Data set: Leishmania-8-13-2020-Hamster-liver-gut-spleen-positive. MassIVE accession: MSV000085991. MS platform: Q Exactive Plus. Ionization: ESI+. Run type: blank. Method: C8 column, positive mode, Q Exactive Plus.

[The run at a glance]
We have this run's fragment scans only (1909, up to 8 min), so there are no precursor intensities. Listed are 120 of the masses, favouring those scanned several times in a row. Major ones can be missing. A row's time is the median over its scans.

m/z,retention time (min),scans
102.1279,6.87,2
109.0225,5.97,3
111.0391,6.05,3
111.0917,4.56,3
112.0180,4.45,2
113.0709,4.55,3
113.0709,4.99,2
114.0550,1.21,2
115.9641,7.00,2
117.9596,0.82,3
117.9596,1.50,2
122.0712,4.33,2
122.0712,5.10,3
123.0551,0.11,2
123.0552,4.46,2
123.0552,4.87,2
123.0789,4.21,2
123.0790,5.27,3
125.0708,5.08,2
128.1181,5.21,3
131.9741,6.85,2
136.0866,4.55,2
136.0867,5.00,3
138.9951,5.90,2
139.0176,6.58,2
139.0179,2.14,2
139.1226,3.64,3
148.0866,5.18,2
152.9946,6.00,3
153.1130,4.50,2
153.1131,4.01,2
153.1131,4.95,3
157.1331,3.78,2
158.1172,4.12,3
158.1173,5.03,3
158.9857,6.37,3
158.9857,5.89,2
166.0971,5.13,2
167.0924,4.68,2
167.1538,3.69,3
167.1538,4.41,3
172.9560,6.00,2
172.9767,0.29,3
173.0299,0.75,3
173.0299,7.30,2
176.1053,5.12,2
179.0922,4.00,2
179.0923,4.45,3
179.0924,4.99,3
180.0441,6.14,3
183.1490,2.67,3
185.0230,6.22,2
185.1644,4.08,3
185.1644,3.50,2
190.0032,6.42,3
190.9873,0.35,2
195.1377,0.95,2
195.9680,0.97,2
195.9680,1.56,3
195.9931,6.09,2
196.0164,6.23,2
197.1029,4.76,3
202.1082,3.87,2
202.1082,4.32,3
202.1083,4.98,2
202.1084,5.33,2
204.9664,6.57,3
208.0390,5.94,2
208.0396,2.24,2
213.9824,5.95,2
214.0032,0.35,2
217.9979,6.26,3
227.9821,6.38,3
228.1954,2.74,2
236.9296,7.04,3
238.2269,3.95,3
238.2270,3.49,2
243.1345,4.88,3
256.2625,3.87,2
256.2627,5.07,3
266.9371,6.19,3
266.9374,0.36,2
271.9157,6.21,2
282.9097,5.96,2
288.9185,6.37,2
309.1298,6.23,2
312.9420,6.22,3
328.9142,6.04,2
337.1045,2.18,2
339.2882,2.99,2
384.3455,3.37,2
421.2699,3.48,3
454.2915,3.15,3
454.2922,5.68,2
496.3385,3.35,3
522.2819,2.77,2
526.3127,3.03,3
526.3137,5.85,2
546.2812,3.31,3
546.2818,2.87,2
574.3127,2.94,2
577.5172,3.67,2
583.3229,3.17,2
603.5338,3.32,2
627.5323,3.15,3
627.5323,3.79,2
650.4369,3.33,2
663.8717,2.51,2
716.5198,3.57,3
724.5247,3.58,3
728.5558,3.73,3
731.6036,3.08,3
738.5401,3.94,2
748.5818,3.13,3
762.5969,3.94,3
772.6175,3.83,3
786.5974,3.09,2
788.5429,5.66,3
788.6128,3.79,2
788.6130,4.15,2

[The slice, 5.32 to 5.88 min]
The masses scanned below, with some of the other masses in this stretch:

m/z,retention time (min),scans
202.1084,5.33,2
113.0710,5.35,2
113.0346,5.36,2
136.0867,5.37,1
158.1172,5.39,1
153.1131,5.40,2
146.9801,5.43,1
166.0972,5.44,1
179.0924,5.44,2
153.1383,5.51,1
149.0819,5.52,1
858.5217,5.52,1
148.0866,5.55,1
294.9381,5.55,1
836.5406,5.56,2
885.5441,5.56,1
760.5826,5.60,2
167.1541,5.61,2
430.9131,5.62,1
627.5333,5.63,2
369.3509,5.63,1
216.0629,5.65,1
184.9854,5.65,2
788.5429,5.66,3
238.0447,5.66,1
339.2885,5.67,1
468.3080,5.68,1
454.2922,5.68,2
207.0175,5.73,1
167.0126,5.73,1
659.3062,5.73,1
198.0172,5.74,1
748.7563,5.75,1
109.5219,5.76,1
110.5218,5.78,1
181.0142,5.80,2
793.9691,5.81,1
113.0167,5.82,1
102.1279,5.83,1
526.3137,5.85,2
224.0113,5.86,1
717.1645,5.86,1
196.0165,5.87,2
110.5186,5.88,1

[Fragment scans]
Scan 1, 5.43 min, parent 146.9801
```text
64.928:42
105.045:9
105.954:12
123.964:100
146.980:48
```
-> Probably not a sample metabolite as such: magnesium adduct ion, MgC2H4N2O2Cl+. Estimated probability 0.69.

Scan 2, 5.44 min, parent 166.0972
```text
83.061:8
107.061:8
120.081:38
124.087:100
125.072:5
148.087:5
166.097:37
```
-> Ion C8H12N3O+, likely [M+H]+ of C8H11N3O; structure open. Estimated probability 0.83.
Candidates for C8H11N3O [M+H]+, with the chance of each: 0.10 N-(4,6-dimethylpyrimidin-2-yl)acetamide, CC(=O)Nc1nc(C)cc(C)n1; 0.90 other
Peaks: 166.097 C8H12N3O+ precursor; 148.087 C8H10N3+ (H2O lost); 125.072 C6H9N2O+ (C2H3N lost); 124.087 C6H10N3+ (C2H2O lost); 107.061 C6H7N2+ (C2H5NO lost); 83.061 C4H7N2+ (C4H5NO lost)

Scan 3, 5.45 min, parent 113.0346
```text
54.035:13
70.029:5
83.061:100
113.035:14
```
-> The ion is C4H5N2O2+. Some main peaks are unassigned, so the spectrum may be mixed.

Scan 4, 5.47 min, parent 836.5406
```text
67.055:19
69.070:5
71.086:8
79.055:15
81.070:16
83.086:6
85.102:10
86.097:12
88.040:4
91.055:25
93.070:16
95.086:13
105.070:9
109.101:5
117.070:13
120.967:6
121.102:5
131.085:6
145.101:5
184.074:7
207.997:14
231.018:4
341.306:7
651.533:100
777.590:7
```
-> The ion is C46H79NO10P+. Estimated probability 0.98.
Peaks: 341.306 C21H41O3+; 184.074 C5H15NO4P+; 145.101 C11H13+; 131.085 C10H11+; 121.102 C9H13+; 117.070 C9H9+; 109.101 C8H13+; 105.070 C8H9+; 95.086 C7H11+; 93.070 C7H9+; 91.055 C7H7+; 88.040 C3H6NO2+; 86.097 C5H12N+; 85.102 C6H13+; 83.086 C6H11+; 81.070 C6H9+; 79.055 C6H7+; 71.086 C5H11+; 69.070 C5H9+; 67.055 C5H7+

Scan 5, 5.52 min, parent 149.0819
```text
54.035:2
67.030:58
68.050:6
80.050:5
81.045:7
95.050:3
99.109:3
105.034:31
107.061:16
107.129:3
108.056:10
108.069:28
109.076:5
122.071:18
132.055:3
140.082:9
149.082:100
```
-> Ion C7H9N4+, likely [M+H]+ of C7H8N4; structure open. Estimated probability 0.79.
Candidates for C7H8N4 [M+H]+, with the chance of each: 0.17 (4,6-Dimethylpyrimidin-2-yl)cyanamide, Cc1cc(C)nc(NC#N)n1; 0.10 (2,6-dimethylpyrimidin-4-yl)cyanamide, Cc1cc(NC#N)nc(C)n1; 0.06 5,7-dimethyl-[1,2,4]triazolo[1,5-a]pyrimidine, Cc1cc(C)n2ncnc2n1; 0.67 other
Peaks: 149.082 C7H9N4+ precursor; 132.055 C7H6N3+ (NH3 lost); 122.071 C6H8N3+ (HCN lost); 109.076 C6H9N2+ (CN2 lost); 108.069 C6H8N2+•; 108.056 C5H6N3+ (C2H3N lost); 107.061 C6H7N2+ (CH2N2 lost); 81.045 C4H5N2+ (C3H4N2 lost); 80.050 C5H6N+ (C2H3N3 lost); 68.050 C4H6N+ (C3H3N3 lost); 67.030 C3H3N2+ (C4H6N2 lost); 54.035 C3H4N+ (C4H5N3 lost)

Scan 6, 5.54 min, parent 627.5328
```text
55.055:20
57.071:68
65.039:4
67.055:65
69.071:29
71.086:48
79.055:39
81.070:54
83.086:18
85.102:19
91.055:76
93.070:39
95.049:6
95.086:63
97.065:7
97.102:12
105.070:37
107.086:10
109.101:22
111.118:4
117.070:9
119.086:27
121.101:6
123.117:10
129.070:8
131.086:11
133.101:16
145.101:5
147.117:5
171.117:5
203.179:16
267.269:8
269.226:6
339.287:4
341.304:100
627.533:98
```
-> Tentative composition C41H71O4+. Estimated probability 0.51.
Peaks: 627.533 C41H71O4+ precursor; 269.226 C20H29+; 267.269 C18H35O+; 203.179 C15H23+; 171.117 C13H15+; 147.117 C11H15+; 145.101 C11H13+; 133.101 C10H13+; 131.086 C10H11+; 129.070 C10H9+; 123.117 C9H15+; 121.101 C9H13+; 119.086 C9H11+; 117.070 C9H9+; 111.118 C8H15+; 109.101 C8H13+; 107.086 C8H11+; 105.070 C8H9+; 97.102 C7H13+; 97.065 C6H9O+; 95.086 C7H11+; 95.049 C6H7O+; 93.070 C7H9+; 91.055 C7H7+; 85.102 C6H13+; 83.086 C6H11+; 81.070 C6H9+; 79.055 C6H7+; 71.086 C5H11+; 69.071 C5H9+; 67.055 C5H7+; 65.039 C5H5+; 57.071 C4H9+; 55.055 C4H7+

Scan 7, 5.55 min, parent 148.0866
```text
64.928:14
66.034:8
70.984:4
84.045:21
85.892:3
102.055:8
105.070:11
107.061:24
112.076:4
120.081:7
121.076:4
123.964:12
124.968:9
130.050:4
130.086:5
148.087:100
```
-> The ion is C8H10N3+. Possibly formed in the source.

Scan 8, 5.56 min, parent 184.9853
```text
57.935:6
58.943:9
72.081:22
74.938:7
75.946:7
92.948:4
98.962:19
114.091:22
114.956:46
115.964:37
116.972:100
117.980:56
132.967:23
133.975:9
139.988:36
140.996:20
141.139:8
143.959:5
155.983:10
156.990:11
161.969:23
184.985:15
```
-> Reads as inorganic or metal-containing ion. Estimated probability 0.80.

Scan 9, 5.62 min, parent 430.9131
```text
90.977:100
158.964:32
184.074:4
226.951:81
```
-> Reads as salt cluster ion. Estimated probability 0.80.

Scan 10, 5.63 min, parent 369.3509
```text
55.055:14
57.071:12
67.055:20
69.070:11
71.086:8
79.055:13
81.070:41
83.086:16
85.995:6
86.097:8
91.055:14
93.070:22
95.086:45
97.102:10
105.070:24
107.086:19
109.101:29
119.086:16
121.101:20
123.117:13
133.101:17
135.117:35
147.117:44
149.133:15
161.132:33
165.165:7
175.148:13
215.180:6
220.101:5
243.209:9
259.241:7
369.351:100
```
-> Level 4: C27H45+.
Peaks: 369.351 C27H45+ precursor; 215.180 C16H23+; 175.148 C13H19+; 165.165 C12H21+; 161.132 C12H17+; 149.133 C11H17+; 147.117 C11H15+; 135.117 C10H15+; 133.101 C10H13+; 123.117 C9H15+; 121.101 C9H13+; 119.086 C9H11+; 109.101 C8H13+; 107.086 C8H11+; 105.070 C8H9+; 97.102 C7H13+; 95.086 C7H11+; 93.070 C7H9+; 91.055 C7H7+; 83.086 C6H11+; 81.070 C6H9+; 79.055 C6H7+; 71.086 C5H11+; 69.070 C5H9+; 67.055 C5H7+; 57.071 C4H9+; 55.055 C4H7+

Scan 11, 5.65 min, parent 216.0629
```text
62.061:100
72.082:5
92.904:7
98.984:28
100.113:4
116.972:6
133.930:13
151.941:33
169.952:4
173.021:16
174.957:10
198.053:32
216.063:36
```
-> C5H14NO6P, seen as [M+H]+; assigned to glycerol-3-phosphoethanolamine, NCCOP(=O)(O)OCC(O)CO. Estimated probability 0.92. Class: Glycerophospholipids.
Candidates for C5H14NO6P [M+H]+, with the chance of each: 0.92 glycerol-3-phosphoethanolamine, NCCOP(=O)(O)OCC(O)CO; 0.08 other
Peaks: 216.063 C5H15NO6P+ precursor; 198.053 C5H13NO5P+ (H2O lost); 173.021 C3H10O6P+ (C2H5N lost); 98.984 H4O4P+; 72.082 C4H10N+; 62.061 C2H8NO+

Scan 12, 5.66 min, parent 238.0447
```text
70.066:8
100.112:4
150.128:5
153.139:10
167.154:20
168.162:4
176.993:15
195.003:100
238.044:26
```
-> Appears at about the same time as scan 11, and the two masses fit one molecule, C5H14NO6P, as [M+H]+ there and [M+Na]+ here. Tentatively glycerol-3-phosphoethanolamine, NCCOP(=O)(O)OCC(O)CO (C5H14NO6P, [M+Na]+). This scan alone may not settle the call. Estimated probability 0.57.
Candidates for C5H14NO6P [M+Na]+, with the chance of each: 0.57 glycerol-3-phosphoethanolamine, NCCOP(=O)(O)OCC(O)CO; 0.43 other
Peaks: 238.044 C5H14NNaO6P+ precursor; 195.003 C3H9NaO6P+ (C2H5N lost); 176.993 C3H7NaO5P+ (C2H7NO lost); 70.066 C4H8N+

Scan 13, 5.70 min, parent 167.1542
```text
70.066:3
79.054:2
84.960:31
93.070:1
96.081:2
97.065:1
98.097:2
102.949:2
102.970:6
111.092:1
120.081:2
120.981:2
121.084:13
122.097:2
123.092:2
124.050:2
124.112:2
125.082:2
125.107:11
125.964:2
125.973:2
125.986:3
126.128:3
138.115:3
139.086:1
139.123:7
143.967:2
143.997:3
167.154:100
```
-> The ion is C10H19N2+. This scan alone may not settle the call.

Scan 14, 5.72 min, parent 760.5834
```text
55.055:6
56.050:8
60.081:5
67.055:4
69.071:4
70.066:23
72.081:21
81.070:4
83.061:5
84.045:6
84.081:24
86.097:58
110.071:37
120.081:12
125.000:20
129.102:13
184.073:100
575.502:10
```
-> Lipid: PC 34:1 (C42H82NO8P, [M+H]+). Only the total of carbons and double bonds is known.
Peaks: 575.502 C37H67O4+; 184.073 C5H15NO4P+; 125.000 C2H6O4P+; 120.081 C8H10N+; 86.097 C5H12N+; 84.081 C5H10N+; 84.045 C4H6NO+; 81.070 C6H9+; 72.081 C4H10N+; 70.066 C4H8N+; 69.071 C5H9+; 67.055 C5H7+; 60.081 C3H10N+; 56.050 C3H6N+; 55.055 C4H7+

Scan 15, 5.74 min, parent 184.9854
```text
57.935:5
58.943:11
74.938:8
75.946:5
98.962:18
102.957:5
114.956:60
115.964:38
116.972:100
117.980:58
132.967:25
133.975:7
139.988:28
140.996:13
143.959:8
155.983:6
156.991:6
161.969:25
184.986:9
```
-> Reads as inorganic or metal-containing ion. Estimated probability 0.80.

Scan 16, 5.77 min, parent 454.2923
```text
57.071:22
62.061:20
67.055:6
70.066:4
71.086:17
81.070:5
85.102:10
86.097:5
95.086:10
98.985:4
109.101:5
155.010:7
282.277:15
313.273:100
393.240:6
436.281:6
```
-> [M+H]+ of LPE 16:0, C21H44NO7P (rule-based lipid annotation). Branching and the place of the chain on the backbone are not determined.
Peaks: 436.281 C21H43NO6P+ (H2O lost); 393.240 C19H38O6P+ (C2H7NO lost); 313.273 C19H37O3+; 155.010 C3H8O5P+; 109.101 C8H13+; 98.985 H4O4P+; 95.086 C7H11+; 85.102 C6H13+; 81.070 C6H9+; 71.086 C5H11+; 70.066 C4H8N+; 67.055 C5H7+; 62.061 C2H8NO+; 57.071 C4H9+

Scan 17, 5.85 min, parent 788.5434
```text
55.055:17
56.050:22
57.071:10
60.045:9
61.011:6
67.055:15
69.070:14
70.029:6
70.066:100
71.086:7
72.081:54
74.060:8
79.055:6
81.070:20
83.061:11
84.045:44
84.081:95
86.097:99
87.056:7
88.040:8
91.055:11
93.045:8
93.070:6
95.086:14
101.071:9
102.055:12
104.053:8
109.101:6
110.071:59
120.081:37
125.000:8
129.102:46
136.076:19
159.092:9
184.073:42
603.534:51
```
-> Level 3: PS 36:2 | C42H78NO10P | [M+H]+.
Peaks: 603.534 C39H71O4+; 136.076 C8H10NO+; 120.081 C8H10N+; 109.101 C8H13+; 102.055 C4H8NO2+; 95.086 C7H11+; 93.070 C7H9+; 91.055 C7H7+; 88.040 C3H6NO2+; 84.081 C5H10N+; 84.045 C4H6NO+; 81.070 C6H9+; 79.055 C6H7+; 74.060 C3H8NO+; 72.081 C4H10N+; 71.086 C5H11+; 70.066 C4H8N+; 70.029 C3H4NO+; 69.070 C5H9+; 67.055 C5H7+; 60.045 C2H6NO+; 57.071 C4H9+; 56.050 C3H6N+; 55.055 C4H7+

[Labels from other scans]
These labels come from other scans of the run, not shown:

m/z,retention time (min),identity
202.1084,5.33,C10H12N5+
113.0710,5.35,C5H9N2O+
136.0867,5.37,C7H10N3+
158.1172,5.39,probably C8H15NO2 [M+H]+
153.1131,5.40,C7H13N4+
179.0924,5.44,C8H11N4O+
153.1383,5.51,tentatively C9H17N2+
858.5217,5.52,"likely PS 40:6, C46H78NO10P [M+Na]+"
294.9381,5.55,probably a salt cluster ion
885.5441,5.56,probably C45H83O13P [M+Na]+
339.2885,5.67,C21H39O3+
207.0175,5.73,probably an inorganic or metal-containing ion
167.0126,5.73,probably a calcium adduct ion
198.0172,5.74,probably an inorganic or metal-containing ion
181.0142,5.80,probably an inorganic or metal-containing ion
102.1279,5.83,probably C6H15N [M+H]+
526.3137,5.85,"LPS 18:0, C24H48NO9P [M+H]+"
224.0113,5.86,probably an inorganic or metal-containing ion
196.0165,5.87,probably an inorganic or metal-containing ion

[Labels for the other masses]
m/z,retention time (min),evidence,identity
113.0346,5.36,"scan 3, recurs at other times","probably C4H5N2O2+ (the spectrum may be mixed) (perhaps background, or a peak's tail)"
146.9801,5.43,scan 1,probably a magnesium adduct ion
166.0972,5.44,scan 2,probably C8H11N3O [M+H]+
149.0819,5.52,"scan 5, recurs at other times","probably C7H8N4 [M+H]+ (perhaps background, or a peak's tail)"
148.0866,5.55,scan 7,probably C8H10N3+
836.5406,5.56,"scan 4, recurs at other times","C46H79NO10P+ (perhaps background, or a peak's tail)"
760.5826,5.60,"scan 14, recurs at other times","PC 34:1, C42H82NO8P [M+H]+ (perhaps background, or a peak's tail)"
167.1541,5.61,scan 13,probably C10H19N2+
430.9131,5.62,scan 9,probably a salt cluster ion
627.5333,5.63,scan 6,tentatively C41H71O4+
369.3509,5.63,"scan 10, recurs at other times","C27H45+ (perhaps background, or a peak's tail)"
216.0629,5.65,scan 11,"glycerol-3-phosphoethanolamine, C5H14NO6P [M+H]+"
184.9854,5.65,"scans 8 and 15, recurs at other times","probably an inorganic or metal-containing ion (perhaps background, or a peak's tail)"
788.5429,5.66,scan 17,"PS 36:2, C42H78NO10P [M+H]+"
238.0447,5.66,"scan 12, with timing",probably [M+Na]+ of the molecule that gives 216.0629 (glycerol-3-phosphoethanolamine)
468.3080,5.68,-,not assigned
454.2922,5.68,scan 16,"LPE 16:0, C21H44NO7P [M+H]+"
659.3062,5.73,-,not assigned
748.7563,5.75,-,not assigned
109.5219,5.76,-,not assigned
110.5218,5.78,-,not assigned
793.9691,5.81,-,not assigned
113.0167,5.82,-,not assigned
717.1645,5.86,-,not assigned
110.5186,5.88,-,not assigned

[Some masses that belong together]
- At 5.65 min, 2 masses probably come from one molecule, glycerol-3-phosphoethanolamine (C5H14NO6P): 216.0629 [M+H]+ and 238.0447 [M+Na]+.